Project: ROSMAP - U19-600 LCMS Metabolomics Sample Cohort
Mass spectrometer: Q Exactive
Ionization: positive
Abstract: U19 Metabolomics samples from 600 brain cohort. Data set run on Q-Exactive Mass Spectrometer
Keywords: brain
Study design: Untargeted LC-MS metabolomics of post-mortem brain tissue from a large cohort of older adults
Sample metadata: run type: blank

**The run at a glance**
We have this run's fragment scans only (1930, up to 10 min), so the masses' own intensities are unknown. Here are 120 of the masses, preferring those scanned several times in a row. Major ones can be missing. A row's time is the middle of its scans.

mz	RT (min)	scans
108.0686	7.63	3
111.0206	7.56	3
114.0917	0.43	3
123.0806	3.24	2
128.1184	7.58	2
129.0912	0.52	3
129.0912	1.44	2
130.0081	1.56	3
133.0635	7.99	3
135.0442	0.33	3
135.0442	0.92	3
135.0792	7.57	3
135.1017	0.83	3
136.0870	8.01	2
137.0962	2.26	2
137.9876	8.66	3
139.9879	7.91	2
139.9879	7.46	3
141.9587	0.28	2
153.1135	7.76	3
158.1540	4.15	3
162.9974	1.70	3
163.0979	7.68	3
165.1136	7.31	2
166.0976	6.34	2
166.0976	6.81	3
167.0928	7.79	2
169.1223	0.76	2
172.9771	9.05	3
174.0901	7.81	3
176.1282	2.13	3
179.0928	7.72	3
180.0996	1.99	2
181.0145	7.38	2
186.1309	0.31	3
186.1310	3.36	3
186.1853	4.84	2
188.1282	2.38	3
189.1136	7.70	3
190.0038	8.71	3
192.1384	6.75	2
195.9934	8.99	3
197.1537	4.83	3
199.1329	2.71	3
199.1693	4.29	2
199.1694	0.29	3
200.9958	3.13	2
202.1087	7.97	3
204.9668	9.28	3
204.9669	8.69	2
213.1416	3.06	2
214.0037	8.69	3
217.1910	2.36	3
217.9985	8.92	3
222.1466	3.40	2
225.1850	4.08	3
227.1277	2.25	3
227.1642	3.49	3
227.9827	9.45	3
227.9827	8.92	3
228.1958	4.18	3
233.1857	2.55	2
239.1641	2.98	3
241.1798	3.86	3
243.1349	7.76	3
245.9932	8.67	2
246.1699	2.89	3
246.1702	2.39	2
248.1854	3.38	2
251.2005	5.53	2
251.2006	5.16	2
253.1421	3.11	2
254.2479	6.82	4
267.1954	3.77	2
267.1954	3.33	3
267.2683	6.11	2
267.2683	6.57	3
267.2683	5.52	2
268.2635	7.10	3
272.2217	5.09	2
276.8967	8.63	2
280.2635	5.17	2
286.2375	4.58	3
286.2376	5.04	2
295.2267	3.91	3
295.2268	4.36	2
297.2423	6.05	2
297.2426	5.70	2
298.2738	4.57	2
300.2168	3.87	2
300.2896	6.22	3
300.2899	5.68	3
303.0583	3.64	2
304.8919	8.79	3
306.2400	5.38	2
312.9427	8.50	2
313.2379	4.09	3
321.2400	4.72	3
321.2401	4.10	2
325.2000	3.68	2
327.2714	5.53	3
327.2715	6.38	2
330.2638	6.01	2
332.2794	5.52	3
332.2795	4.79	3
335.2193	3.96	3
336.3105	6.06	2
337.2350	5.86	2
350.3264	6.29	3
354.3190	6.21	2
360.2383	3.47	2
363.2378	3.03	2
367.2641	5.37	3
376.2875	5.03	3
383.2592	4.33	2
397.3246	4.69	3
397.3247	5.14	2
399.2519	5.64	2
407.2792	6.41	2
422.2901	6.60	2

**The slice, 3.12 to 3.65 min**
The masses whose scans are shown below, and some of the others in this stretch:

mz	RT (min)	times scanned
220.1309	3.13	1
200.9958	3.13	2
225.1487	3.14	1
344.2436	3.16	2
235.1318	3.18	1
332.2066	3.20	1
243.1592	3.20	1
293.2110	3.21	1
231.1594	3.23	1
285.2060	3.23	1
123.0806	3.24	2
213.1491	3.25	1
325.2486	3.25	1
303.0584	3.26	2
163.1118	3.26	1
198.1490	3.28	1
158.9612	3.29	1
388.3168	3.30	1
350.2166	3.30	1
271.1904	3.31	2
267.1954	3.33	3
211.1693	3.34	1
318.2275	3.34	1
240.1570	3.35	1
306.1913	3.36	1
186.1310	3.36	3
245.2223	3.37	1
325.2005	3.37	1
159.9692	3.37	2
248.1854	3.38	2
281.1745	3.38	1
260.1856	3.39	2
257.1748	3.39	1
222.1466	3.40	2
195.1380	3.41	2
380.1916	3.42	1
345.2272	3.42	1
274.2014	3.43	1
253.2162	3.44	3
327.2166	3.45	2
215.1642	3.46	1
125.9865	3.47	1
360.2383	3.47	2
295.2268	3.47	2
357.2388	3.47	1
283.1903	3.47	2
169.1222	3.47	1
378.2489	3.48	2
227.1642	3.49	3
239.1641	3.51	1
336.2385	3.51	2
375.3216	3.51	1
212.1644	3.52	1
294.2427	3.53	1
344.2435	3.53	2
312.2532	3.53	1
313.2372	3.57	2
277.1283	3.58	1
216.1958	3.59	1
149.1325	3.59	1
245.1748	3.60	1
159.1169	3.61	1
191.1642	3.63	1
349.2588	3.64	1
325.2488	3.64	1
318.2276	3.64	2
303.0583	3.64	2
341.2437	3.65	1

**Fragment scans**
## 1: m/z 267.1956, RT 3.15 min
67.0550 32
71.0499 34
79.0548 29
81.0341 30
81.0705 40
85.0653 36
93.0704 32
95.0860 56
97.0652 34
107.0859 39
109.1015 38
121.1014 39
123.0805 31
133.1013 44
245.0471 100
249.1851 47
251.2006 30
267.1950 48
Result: Likely formula C16H26O3 ([M+H]+, ion C16H27O3+). Estimated probability 0.91.
Assigned peaks:
267.1950 C16H27O3+ precursor
249.1851 C16H25O2+ loss of H2O
133.1013 C10H13+ loss of C6H14O3
123.0805 C8H11O+ loss of C8H16O2
121.1014 C9H13+ loss of C7H14O3
109.1015 C8H13+ loss of C8H14O3
107.0859 C8H11+ loss of C8H16O3
97.0652 C6H9O+ loss of C10H18O2
95.0860 C7H11+ loss of C9H16O3
93.0704 C7H9+ loss of C9H18O3
85.0653 C5H9O+ loss of C11H18O2
81.0705 C6H9+ loss of C10H18O3
81.0341 C5H5O+ loss of C11H22O2
79.0548 C6H7+ loss of C10H20O3
71.0499 C4H7O+ loss of C12H20O2
67.0550 C5H7+

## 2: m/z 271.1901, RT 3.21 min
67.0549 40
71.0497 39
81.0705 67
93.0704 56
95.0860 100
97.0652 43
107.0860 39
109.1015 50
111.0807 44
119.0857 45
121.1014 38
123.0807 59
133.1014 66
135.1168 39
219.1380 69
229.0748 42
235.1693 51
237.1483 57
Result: Likely formula C15H26O4 ([M+H]+, ion C15H27O4+). Estimated probability 0.87.
Assigned peaks:
235.1693 C15H23O2+ loss of 2 H2O
219.1380 C14H19O2+
135.1168 C10H15+ loss of C5H12O4
133.1014 C10H13+
123.0807 C8H11O+ loss of C7H16O3
121.1014 C9H13+ loss of C6H14O4
119.0857 C9H11+
111.0807 C7H11O+ loss of C8H16O3
109.1015 C8H13+ loss of C7H14O4
107.0860 C8H11+ loss of C7H16O4
97.0652 C6H9O+ loss of C9H18O3
95.0860 C7H11+ loss of C8H16O4
93.0704 C7H9+ loss of C8H18O4
81.0705 C6H9+ loss of C9H18O4
71.0497 C4H7O+
67.0549 C5H7+

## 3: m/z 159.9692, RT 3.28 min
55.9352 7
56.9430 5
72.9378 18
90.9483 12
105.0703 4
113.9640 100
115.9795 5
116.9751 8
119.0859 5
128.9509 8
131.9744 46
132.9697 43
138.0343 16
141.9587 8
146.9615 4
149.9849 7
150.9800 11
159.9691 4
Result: Reads as inorganic or metal-containing ion. Estimated probability 0.80.

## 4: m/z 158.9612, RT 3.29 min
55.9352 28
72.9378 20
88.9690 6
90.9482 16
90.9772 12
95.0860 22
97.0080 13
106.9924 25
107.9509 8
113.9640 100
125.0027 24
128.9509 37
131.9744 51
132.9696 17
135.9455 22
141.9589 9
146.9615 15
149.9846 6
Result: Reads as inorganic or metal-containing ion. Estimated probability 0.80.

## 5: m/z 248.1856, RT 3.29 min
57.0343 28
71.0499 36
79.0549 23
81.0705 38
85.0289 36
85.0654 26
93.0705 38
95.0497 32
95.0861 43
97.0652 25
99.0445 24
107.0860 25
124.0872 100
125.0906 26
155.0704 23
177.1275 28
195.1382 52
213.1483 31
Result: Likely formula C12H22O4 ([M+NH4]+, ion C12H26NO4+). Estimated probability 0.96.
Assigned peaks:
213.1483 C12H21O3+ loss of H2O + NH3
195.1382 C12H19O2+ loss of 2 H2O + NH3
177.1275 C12H17O+
107.0860 C8H11+
99.0445 C5H7O2+
97.0652 C6H9O+
95.0861 C7H11+
95.0497 C6H7O+
93.0705 C7H9+
85.0654 C5H9O+ loss of C7H17NO3
85.0289 C4H5O2+
81.0705 C6H9+
79.0549 C6H7+
71.0499 C4H7O+ loss of C8H19NO3
57.0343 C3H5O+ loss of C9H21NO3

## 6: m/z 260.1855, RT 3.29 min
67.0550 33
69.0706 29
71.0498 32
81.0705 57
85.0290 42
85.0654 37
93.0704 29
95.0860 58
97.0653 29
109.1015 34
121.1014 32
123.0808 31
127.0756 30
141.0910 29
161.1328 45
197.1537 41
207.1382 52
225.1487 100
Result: Likely formula C13H22O4 ([M+NH4]+, ion C13H26NO4+). Estimated probability 0.96.
Assigned peaks:
225.1487 C13H21O3+ loss of H2O + NH3
207.1382 C13H19O2+ loss of 2 H2O + NH3
197.1537 C12H21O2+ loss of CH5NO2
161.1328 C12H17+
141.0910 C8H13O2+ loss of C5H13NO2
127.0756 C7H11O2+ loss of C6H15NO2
123.0808 C8H11O+
121.1014 C9H13+
109.1015 C8H13+ loss of C5H13NO4
97.0653 C6H9O+ loss of C7H17NO3
95.0860 C7H11+ loss of C6H15NO4
93.0704 C7H9+
85.0654 C5H9O+ loss of C8H17NO3
85.0290 C4H5O2+ loss of C9H21NO2
81.0705 C6H9+ loss of C7H17NO4
71.0498 C4H7O+ loss of C9H19NO3
69.0706 C5H9+ loss of C8H17NO4
67.0550 C5H7+ loss of C8H19NO4

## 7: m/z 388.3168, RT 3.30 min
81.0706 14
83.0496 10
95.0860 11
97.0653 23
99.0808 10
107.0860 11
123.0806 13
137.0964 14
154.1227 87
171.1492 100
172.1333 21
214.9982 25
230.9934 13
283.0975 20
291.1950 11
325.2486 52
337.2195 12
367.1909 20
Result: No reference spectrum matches. Formula: undetermined. Small ions: 172.1333 C9H18NO2+, 137.0964 C9H13O+, 123.0806 C8H11O+, 107.0860 C8H11+, 99.0808 C6H11O+, 97.0653 C6H9O+, 95.0860 C7H11+, 83.0496 C5H7O+, 81.0706 C6H9+.

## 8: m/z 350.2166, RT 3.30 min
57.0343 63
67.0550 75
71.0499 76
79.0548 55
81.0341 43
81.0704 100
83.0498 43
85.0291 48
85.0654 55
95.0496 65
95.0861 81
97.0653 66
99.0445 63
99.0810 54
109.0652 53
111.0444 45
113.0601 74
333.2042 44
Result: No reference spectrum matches. Formula: undetermined. Small ions: 113.0601 C6H9O2+, 111.0444 C6H7O2+, 109.0652 C7H9O+, 99.0810 C6H11O+, 99.0445 C5H7O2+, 97.0653 C6H9O+, 95.0861 C7H11+, 95.0496 C6H7O+, 85.0654 C5H9O+, 85.0291 C4H5O2+, 83.0498 C5H7O+, 81.0704 C6H9+, 81.0341 C5H5O+, 79.0548 C6H7+.

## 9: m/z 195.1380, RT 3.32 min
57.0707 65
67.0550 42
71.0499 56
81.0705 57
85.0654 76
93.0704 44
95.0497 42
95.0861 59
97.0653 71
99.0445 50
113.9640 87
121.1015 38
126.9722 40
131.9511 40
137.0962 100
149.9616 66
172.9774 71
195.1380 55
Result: Appears at about the same time as scan 5, and the two masses fit one molecule, C12H22O4, as [M+NH4]+ there and [M+H-2H2O]+ here. That would make the ion C12H19O2+.
Assigned peaks:
195.1380 C12H19O2+ precursor
137.0962 C9H13O+ loss of C3H6O
121.1015 C9H13+ loss of C3H6O2
99.0445 C5H7O2+ loss of C7H12
97.0653 C6H9O+ loss of C6H10O
95.0861 C7H11+ loss of C5H8O2
95.0497 C6H7O+ loss of C6H12O
93.0704 C7H9+ loss of C5H10O2
85.0654 C5H9O+ loss of C7H10O
81.0705 C6H9+ loss of C6H10O2
71.0499 C4H7O+ loss of C8H12O
67.0550 C5H7+ loss of C7H12O2
57.0707 C4H9+ loss of C8H10O2

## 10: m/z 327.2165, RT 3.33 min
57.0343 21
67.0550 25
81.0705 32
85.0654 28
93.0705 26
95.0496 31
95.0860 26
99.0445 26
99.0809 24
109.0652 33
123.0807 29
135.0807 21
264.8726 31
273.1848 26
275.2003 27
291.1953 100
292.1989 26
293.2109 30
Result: The ion is C18H31O5+. Estimated probability 1.00.
Assigned peaks:
135.0807 C9H11O+ loss of C9H20O4
123.0807 C8H11O+
109.0652 C7H9O+
99.0809 C6H11O+
99.0445 C5H7O2+
95.0860 C7H11+
95.0496 C6H7O+
93.0705 C7H9+
85.0654 C5H9O+
81.0705 C6H9+
67.0550 C5H7+
57.0343 C3H5O+

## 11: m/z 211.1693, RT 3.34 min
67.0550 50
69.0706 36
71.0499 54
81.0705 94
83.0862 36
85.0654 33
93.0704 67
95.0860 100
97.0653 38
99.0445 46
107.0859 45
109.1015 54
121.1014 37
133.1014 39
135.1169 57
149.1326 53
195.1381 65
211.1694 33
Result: Likely formula C13H22O2 ([M+H]+, ion C13H23O2+). Estimated probability 0.81.
Assigned peaks:
211.1694 C13H23O2+ precursor
195.1381 C12H19O2+ loss of CH4
149.1326 C11H17+ loss of C2H6O2
135.1169 C10H15+ loss of C3H8O2
133.1014 C10H13+
121.1014 C9H13+ loss of C4H10O2
109.1015 C8H13+ loss of C5H10O2
107.0859 C8H11+ loss of C5H12O2
99.0445 C5H7O2+ loss of C8H16
97.0653 C6H9O+ loss of C7H14O
95.0860 C7H11+ loss of C6H12O2
93.0704 C7H9+ loss of C6H14O2
85.0654 C5H9O+ loss of C8H14O
83.0862 C6H11+ loss of C7H12O2
81.0705 C6H9+ loss of C7H14O2
71.0499 C4H7O+ loss of C9H16O
69.0706 C5H9+ loss of C8H14O2
67.0550 C5H7+ loss of C8H16O2

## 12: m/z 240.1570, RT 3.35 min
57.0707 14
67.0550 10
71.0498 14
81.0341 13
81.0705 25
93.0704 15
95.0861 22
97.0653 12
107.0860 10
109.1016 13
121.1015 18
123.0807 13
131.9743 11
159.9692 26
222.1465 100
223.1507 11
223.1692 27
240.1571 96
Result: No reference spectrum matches. Tentative formulas, best first: C11H23NNaO3+ 0.31. Mass differences fit H2O to 222.1465. Small ions: 71.0498 C4H7O+.

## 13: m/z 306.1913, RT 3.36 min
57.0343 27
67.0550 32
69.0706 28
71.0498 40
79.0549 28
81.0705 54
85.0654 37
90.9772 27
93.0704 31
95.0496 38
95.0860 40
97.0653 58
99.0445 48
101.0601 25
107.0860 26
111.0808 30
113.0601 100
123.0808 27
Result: Tentative composition C14H28NO6+. Estimated probability 0.76.
Assigned peaks:
123.0808 C8H11O+
113.0601 C6H9O2+ loss of C8H19NO4
111.0808 C7H11O+ loss of C7H17NO5
107.0860 C8H11+
101.0601 C5H9O2+
99.0445 C5H7O2+
97.0653 C6H9O+
95.0860 C7H11+
95.0496 C6H7O+
93.0704 C7H9+
85.0654 C5H9O+
81.0705 C6H9+
79.0549 C6H7+
71.0498 C4H7O+
69.0706 C5H9+
67.0550 C5H7+
57.0343 C3H5O+

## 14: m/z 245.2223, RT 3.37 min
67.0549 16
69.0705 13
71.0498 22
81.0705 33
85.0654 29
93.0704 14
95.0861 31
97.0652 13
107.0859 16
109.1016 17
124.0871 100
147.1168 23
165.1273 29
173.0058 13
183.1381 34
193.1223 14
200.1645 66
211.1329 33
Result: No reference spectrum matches. Formula: undetermined. Mass differences fit C2H7N to 200.1645. Small ions: 85.0654 C5H9O+, 71.0498 C4H7O+, 69.0705 C5H9+.

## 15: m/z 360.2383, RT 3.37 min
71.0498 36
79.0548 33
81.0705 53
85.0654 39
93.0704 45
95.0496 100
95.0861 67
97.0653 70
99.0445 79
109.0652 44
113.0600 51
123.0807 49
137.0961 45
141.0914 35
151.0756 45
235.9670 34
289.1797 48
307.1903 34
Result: Likely formula C18H30O6 ([M+NH4]+, ion C18H34NO6+). Estimated probability 0.99.
Assigned peaks:
151.0756 C9H11O2+
141.0914 C8H13O2+
137.0961 C9H13O+
123.0807 C8H11O+
113.0600 C6H9O2+
109.0652 C7H9O+
99.0445 C5H7O2+
97.0653 C6H9O+
95.0861 C7H11+
95.0496 C6H7O+
93.0704 C7H9+
85.0654 C5H9O+
81.0705 C6H9+
79.0548 C6H7+
71.0498 C4H7O+

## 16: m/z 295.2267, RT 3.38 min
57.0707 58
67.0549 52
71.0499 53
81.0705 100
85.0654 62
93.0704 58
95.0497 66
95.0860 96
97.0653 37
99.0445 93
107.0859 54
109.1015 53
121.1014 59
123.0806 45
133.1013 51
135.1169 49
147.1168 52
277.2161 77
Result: The ion is C18H31O3+. Estimated probability 1.00.
Assigned peaks:
147.1168 C11H15+ loss of C7H16O3
135.1169 C10H15+ loss of C8H16O3
133.1013 C10H13+ loss of C8H18O3
123.0806 C8H11O+ loss of C10H20O2
121.1014 C9H13+ loss of C9H18O3
109.1015 C8H13+ loss of C10H18O3
107.0859 C8H11+ loss of C10H20O3
99.0445 C5H7O2+ loss of C13H24O
97.0653 C6H9O+ loss of C12H22O2
95.0860 C7H11+
95.0497 C6H7O+
93.0704 C7H9+
85.0654 C5H9O+
81.0705 C6H9+
71.0499 C4H7O+
67.0549 C5H7+
57.0707 C4H9+

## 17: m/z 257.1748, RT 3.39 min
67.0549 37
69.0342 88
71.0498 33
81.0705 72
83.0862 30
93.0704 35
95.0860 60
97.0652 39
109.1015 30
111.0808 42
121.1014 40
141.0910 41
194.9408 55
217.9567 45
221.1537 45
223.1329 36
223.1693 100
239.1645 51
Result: The ion is C14H25O4+. Estimated probability 1.00.
Assigned peaks:
239.1645 C14H23O3+ loss of H2O
223.1329 C13H19O3+
221.1537 C14H21O2+ loss of 2 H2O
141.0910 C8H13O2+ loss of C6H12O2
121.1014 C9H13+ loss of C5H12O4
111.0808 C7H11O+ loss of C7H14O3
109.1015 C8H13+ loss of C6H12O4
97.0652 C6H9O+ loss of C8H16O3
95.0860 C7H11+ loss of C7H14O4
93.0704 C7H9+ loss of C7H16O4
83.0862 C6H11+ loss of C8H14O4
81.0705 C6H9+ loss of C8H16O4
71.0498 C4H7O+ loss of C10H18O3
69.0342 C4H5O+ loss of C10H20O3
67.0549 C5H7+ loss of C9H18O4

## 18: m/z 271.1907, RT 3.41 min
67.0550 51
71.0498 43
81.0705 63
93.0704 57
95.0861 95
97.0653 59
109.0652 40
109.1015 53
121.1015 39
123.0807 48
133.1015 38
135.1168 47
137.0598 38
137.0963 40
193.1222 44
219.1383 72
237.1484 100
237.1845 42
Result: Likely formula C15H26O4 ([M+H]+, ion C15H27O4+). Estimated probability 0.91.
Assigned peaks:
237.1484 C14H21O3+
219.1383 C14H19O2+
193.1222 C12H17O2+
137.0963 C9H13O+ loss of C6H14O3
137.0598 C8H9O2+
135.1168 C10H15+ loss of C5H12O4
133.1015 C10H13+
123.0807 C8H11O+ loss of C7H16O3
121.1015 C9H13+ loss of C6H14O4
109.1015 C8H13+ loss of C7H14O4
109.0652 C7H9O+ loss of C8H18O3
97.0653 C6H9O+ loss of C9H18O3
95.0861 C7H11+ loss of C8H16O4
93.0704 C7H9+ loss of C8H18O4
81.0705 C6H9+ loss of C9H18O4
71.0498 C4H7O+
67.0550 C5H7+

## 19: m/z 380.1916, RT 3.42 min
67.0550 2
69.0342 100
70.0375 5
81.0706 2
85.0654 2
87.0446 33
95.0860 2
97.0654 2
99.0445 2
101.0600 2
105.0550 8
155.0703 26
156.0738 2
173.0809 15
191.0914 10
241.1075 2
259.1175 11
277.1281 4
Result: Likely CC(O)CC(=O)OC(C)CC(=O)OC(C)CC(=O)OC(C)CC(=O)O (C16H26O9, [M+NH4]+). Estimated probability 0.78. Likely class: Carboxylic acids and derivatives.
Assigned peaks:
259.1175 C12H19O6+ loss of C4H11NO3
191.0914 C8H15O5+ loss of C8H15NO4
173.0809 C8H13O4+
155.0703 C8H11O3+
105.0550 C4H9O3+
87.0446 C4H7O2+
69.0342 C4H5O+
Structure candidates for C16H26O9 [M+NH4]+, most likely first:
CC(O)CC(=O)OC(C)CC(=O)OC(C)CC(=O)OC(C)CC(=O)O: 0.78
none of these: 0.22

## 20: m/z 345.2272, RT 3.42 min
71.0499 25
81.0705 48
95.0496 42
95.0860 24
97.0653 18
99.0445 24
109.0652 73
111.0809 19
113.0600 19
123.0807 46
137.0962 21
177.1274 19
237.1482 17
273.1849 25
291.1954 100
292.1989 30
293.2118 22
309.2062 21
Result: The ion is C18H33O6+. Estimated probability 0.96.
Assigned peaks:
309.2062 C18H29O4+ loss of 2 H2O
273.1849 C18H25O2+
177.1274 C12H17O+
137.0962 C9H13O+
123.0807 C8H11O+
113.0600 C6H9O2+
111.0809 C7H11O+
109.0652 C7H9O+
99.0445 C5H7O2+
97.0653 C6H9O+
95.0860 C7H11+
95.0496 C6H7O+
81.0705 C6H9+
71.0499 C4H7O+

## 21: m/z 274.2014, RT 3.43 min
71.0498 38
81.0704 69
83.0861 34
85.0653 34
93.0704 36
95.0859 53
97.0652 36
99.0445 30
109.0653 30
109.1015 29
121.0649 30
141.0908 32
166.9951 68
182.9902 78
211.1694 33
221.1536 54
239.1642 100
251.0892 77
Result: Tentative composition C14H28NO4+. Estimated probability 0.82.
Assigned peaks:
239.1642 C14H23O3+ loss of H2O + NH3
221.1536 C14H21O2+ loss of 2 H2O + NH3
211.1694 C13H23O2+ loss of CH5NO2
141.0908 C8H13O2+ loss of C6H15NO2
121.0649 C8H9O+
109.1015 C8H13+ loss of C6H15NO4
109.0653 C7H9O+
99.0445 C5H7O2+ loss of C9H21NO2
97.0652 C6H9O+ loss of C8H19NO3
95.0859 C7H11+ loss of C7H17NO4
93.0704 C7H9+
85.0653 C5H9O+ loss of C9H19NO3
83.0861 C6H11+ loss of C8H17NO4
81.0704 C6H9+ loss of C8H19NO4
71.0498 C4H7O+

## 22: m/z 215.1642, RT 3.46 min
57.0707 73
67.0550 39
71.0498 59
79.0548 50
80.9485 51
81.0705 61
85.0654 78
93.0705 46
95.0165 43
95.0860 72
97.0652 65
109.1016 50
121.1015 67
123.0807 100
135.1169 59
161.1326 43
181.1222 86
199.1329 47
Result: Likely formula C12H22O3 ([M+H]+, ion C12H23O3+). Estimated probability 0.94.
Assigned peaks:
199.1329 C11H19O3+ loss of CH4
181.1222 C11H17O2+
161.1326 C12H17+ loss of 3 H2O
135.1169 C10H15+
121.1015 C9H13+
109.1016 C8H13+ loss of C4H10O3
97.0652 C6H9O+ loss of C6H14O2
95.0860 C7H11+ loss of C5H12O3
93.0705 C7H9+
85.0654 C5H9O+ loss of C7H14O2
81.0705 C6H9+ loss of C6H14O3
79.0548 C6H7+
71.0498 C4H7O+ loss of C8H16O2
67.0550 C5H7+ loss of C7H16O3
57.0707 C4H9+ loss of C8H14O3

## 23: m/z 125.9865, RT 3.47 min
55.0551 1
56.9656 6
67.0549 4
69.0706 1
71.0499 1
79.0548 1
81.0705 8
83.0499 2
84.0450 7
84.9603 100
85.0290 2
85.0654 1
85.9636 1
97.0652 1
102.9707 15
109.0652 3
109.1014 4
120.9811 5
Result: Probably not a sample metabolite as such: calcium adduct ion, CaC3H4NO2+. Estimated probability 0.65.

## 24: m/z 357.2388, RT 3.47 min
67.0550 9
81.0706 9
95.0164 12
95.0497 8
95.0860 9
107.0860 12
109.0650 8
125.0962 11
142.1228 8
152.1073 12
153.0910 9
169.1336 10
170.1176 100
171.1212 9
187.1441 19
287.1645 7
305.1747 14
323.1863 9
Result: Tentative composition C18H33N2O5+. Estimated probability 0.55.
Assigned peaks:
187.1441 C9H19N2O2+ loss of C9H14O3
170.1176 C9H16NO2+ loss of C9H17NO3
169.1336 C9H17N2O+ loss of C9H16O4
153.0910 C9H13O2+
152.1073 C9H14NO+
142.1228 C8H16NO+
125.0962 C8H13O+
109.0650 C7H9O+
107.0860 C8H11+
95.0860 C7H11+
95.0497 C6H7O+
81.0706 C6H9+
67.0550 C5H7+

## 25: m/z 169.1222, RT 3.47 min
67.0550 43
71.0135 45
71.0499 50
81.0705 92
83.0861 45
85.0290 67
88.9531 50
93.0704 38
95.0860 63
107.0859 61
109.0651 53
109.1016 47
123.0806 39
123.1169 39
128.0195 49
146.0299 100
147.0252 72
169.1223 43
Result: The ion is C10H17O2+. Estimated probability 1.00.
Assigned peaks:
169.1223 C10H17O2+ precursor
123.1169 C9H15+ loss of CH2O2
123.0806 C8H11O+ loss of C2H6O
109.1016 C8H13+ loss of C2H4O2
109.0651 C7H9O+ loss of C3H8O
107.0859 C8H11+ loss of C2H6O2
95.0860 C7H11+ loss of C3H6O2
93.0704 C7H9+ loss of C3H8O2
85.0290 C4H5O2+ loss of C6H12
83.0861 C6H11+ loss of C4H6O2
81.0705 C6H9+ loss of C4H8O2
71.0499 C4H7O+ loss of C6H10O
71.0135 C3H3O2+ loss of C7H14
67.0550 C5H7+ loss of C5H10O2

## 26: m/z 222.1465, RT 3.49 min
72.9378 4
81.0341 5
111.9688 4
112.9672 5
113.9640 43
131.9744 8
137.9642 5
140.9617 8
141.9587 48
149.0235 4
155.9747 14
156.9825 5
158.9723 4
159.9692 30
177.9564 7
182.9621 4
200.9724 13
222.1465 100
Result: Reads as inorganic or metal-containing ion. A better scan would help confirm this. Estimated probability 0.78.

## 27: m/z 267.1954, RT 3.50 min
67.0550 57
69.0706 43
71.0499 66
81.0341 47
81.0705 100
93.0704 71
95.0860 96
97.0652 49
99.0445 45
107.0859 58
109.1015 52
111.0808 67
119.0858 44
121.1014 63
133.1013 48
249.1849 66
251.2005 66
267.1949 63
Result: The ion is C16H27O3+. Estimated probability 1.00.
Assigned peaks:
267.1949 C16H27O3+ precursor
249.1849 C16H25O2+ loss of H2O
133.1013 C10H13+ loss of C6H14O3
121.1014 C9H13+ loss of C7H14O3
119.0858 C9H11+ loss of C7H16O3
111.0808 C7H11O+ loss of C9H16O2
109.1015 C8H13+ loss of C8H14O3
107.0859 C8H11+ loss of C8H16O3
99.0445 C5H7O2+ loss of C11H20O
97.0652 C6H9O+ loss of C10H18O2
95.0860 C7H11+ loss of C9H16O3
93.0704 C7H9+ loss of C9H18O3
81.0705 C6H9+ loss of C10H18O3
81.0341 C5H5O+ loss of C11H22O2
71.0499 C4H7O+ loss of C12H20O2
69.0706 C5H9+ loss of C11H18O3
67.0550 C5H7+

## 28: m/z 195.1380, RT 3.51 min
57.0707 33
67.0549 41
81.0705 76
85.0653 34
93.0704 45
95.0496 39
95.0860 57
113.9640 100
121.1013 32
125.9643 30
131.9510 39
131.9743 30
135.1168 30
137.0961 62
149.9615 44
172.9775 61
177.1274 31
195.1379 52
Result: This mass peaks at the same time as that of scan 5, and together they fit one molecule, C12H22O4, as [M+NH4]+ there and [M+H-2H2O]+ here. So this ion is probably C12H19O2+.
Assigned peaks:
195.1379 C12H19O2+ precursor
177.1274 C12H17O+ loss of H2O
137.0961 C9H13O+ loss of C3H6O
135.1168 C10H15+ loss of C2H4O2
121.1013 C9H13+ loss of C3H6O2
95.0860 C7H11+ loss of C5H8O2
95.0496 C6H7O+ loss of C6H12O
93.0704 C7H9+ loss of C5H10O2
85.0653 C5H9O+ loss of C7H10O
81.0705 C6H9+ loss of C6H10O2
67.0549 C5H7+ loss of C7H12O2
57.0707 C4H9+ loss of C8H10O2

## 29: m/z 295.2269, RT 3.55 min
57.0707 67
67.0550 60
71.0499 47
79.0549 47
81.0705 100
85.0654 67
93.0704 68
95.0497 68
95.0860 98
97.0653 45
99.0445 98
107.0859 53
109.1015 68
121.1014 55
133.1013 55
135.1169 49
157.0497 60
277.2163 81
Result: The ion is C18H31O3+. Estimated probability 1.00.
Assigned peaks:
277.2163 C18H29O2+ loss of H2O
135.1169 C10H15+ loss of C8H16O3
133.1013 C10H13+ loss of C8H18O3
121.1014 C9H13+ loss of C9H18O3
109.1015 C8H13+ loss of C10H18O3
107.0859 C8H11+ loss of C10H20O3
99.0445 C5H7O2+ loss of C13H24O
97.0653 C6H9O+ loss of C12H22O2
95.0860 C7H11+
95.0497 C6H7O+
93.0704 C7H9+
85.0654 C5H9O+
81.0705 C6H9+
79.0549 C6H7+
71.0499 C4H7O+
67.0550 C5H7+
57.0707 C4H9+

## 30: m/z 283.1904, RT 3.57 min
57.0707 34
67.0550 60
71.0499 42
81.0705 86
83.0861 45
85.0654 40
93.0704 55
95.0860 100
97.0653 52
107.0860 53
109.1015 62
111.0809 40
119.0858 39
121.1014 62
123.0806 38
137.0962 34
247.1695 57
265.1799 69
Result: The ion is C16H27O4+. Estimated probability 0.99.
Assigned peaks:
265.1799 C16H25O3+ loss of H2O
247.1695 C16H23O2+ loss of 2 H2O
137.0962 C9H13O+ loss of C7H14O3
123.0806 C8H11O+ loss of C8H16O3
121.1014 C9H13+ loss of C7H14O4
119.0858 C9H11+ loss of C7H16O4
111.0809 C7H11O+ loss of C9H16O3
109.1015 C8H13+ loss of C8H14O4
107.0860 C8H11+ loss of C8H16O4
97.0653 C6H9O+ loss of C10H18O3
95.0860 C7H11+ loss of C9H16O4
93.0704 C7H9+ loss of C9H18O4
85.0654 C5H9O+ loss of C11H18O3
83.0861 C6H11+
81.0705 C6H9+
71.0499 C4H7O+
67.0550 C5H7+
57.0707 C4H9+

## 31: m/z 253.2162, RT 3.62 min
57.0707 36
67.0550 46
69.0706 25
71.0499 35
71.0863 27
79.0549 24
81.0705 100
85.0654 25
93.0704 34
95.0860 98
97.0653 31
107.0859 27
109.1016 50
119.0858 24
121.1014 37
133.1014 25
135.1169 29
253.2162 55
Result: The ion is C16H29O2+. Estimated probability 1.00.
Assigned peaks:
253.2162 C16H29O2+ precursor
135.1169 C10H15+ loss of C6H14O2
133.1014 C10H13+
121.1014 C9H13+ loss of C7H16O2
119.0858 C9H11+
109.1016 C8H13+ loss of C8H16O2
107.0859 C8H11+ loss of C8H18O2
97.0653 C6H9O+ loss of C10H20O
95.0860 C7H11+ loss of C9H18O2
93.0704 C7H9+ loss of C9H20O2
85.0654 C5H9O+ loss of C11H20O
81.0705 C6H9+ loss of C10H20O2
79.0549 C6H7+ loss of C10H22O2
71.0863 C5H11+ loss of C11H18O2
71.0499 C4H7O+ loss of C12H22O
69.0706 C5H9+ loss of C11H20O2
67.0550 C5H7+ loss of C11H22O2
57.0707 C4H9+ loss of C12H20O2

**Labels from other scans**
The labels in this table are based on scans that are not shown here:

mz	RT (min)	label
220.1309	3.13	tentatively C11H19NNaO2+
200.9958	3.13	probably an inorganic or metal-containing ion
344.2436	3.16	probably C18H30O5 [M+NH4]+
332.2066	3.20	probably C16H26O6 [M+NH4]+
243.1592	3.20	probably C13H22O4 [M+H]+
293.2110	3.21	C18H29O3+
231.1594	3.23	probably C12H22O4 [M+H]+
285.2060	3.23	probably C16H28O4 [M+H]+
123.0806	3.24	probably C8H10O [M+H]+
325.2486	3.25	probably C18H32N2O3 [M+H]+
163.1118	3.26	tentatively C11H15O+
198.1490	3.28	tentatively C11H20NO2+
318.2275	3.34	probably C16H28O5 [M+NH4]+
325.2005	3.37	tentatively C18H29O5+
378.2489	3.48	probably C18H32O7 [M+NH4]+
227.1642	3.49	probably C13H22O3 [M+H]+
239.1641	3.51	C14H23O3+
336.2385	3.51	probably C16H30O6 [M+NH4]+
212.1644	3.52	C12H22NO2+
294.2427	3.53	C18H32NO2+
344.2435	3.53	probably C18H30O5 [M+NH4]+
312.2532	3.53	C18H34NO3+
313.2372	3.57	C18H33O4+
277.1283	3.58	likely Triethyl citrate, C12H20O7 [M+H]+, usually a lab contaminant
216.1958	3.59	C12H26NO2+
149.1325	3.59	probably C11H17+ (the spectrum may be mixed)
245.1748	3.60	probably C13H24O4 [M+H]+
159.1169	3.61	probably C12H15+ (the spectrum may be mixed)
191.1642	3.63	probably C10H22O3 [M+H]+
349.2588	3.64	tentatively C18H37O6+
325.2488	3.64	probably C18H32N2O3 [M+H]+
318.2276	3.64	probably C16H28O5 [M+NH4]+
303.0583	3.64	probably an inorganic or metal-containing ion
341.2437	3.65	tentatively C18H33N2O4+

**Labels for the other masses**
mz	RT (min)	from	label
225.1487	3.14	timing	probably [M+H-H2O]+ of the molecule that gives 243.1592 (C13H22O4)
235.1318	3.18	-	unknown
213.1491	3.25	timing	probably [M+H-H2O]+ of the molecule that gives 231.1594 (C12H22O4)
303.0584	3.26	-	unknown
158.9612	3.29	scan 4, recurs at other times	probably an inorganic or metal-containing ion (perhaps background, or a peak's tail)
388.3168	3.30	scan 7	unknown
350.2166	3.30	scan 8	unknown
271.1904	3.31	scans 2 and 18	probably C15H26O4 [M+H]+
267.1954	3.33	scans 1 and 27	probably C16H26O3 [M+H]+
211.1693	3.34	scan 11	probably C13H22O2 [M+H]+
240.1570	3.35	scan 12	unknown
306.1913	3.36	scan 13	tentatively C14H28NO6+
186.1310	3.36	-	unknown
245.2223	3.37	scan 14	unknown
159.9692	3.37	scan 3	probably an inorganic or metal-containing ion
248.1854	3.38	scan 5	probably C12H22O4 [M+NH4]+
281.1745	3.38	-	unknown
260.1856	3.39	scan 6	probably C13H22O4 [M+NH4]+
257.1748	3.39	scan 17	C14H25O4+
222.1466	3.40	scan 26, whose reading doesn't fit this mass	unknown
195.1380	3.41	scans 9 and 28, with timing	probably [M+H-2H2O]+ of the molecule that gives 248.1854 (C12H22O4)
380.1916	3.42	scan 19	likely CC(O)CC(=O)OC(C)CC(=O)OC(C)CC(=O)OC(C)CC(=O)O, C16H26O9 [M+NH4]+
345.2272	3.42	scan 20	C18H33O6+
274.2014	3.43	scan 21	tentatively C14H28NO4+
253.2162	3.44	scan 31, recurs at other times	C16H29O2+ (perhaps background, or a peak's tail)
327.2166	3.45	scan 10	C18H31O5+
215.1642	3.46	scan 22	probably C12H22O3 [M+H]+
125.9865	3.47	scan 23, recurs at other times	probably a calcium adduct ion (perhaps background, or a peak's tail)
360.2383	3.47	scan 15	probably C18H30O6 [M+NH4]+
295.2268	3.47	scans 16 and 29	C18H31O3+
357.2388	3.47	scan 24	tentatively C18H33N2O5+
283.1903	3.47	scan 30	C16H27O4+
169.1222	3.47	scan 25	C10H17O2+
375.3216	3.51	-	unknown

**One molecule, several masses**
- At 3.20 min, 2 masses probably come from one molecule, C13H22O4: 243.1592 [M+H]+ and 225.1487 [M+H-H2O]+.
- At 3.23 min, 2 masses probably come from one molecule, C12H22O4: 231.1594 [M+H]+ and 213.1491 [M+H-H2O]+.
- At 3.38 min, 2 masses probably come from one molecule, C12H22O4: 248.1854 [M+NH4]+ and 195.1380 [M+H-2H2O]+.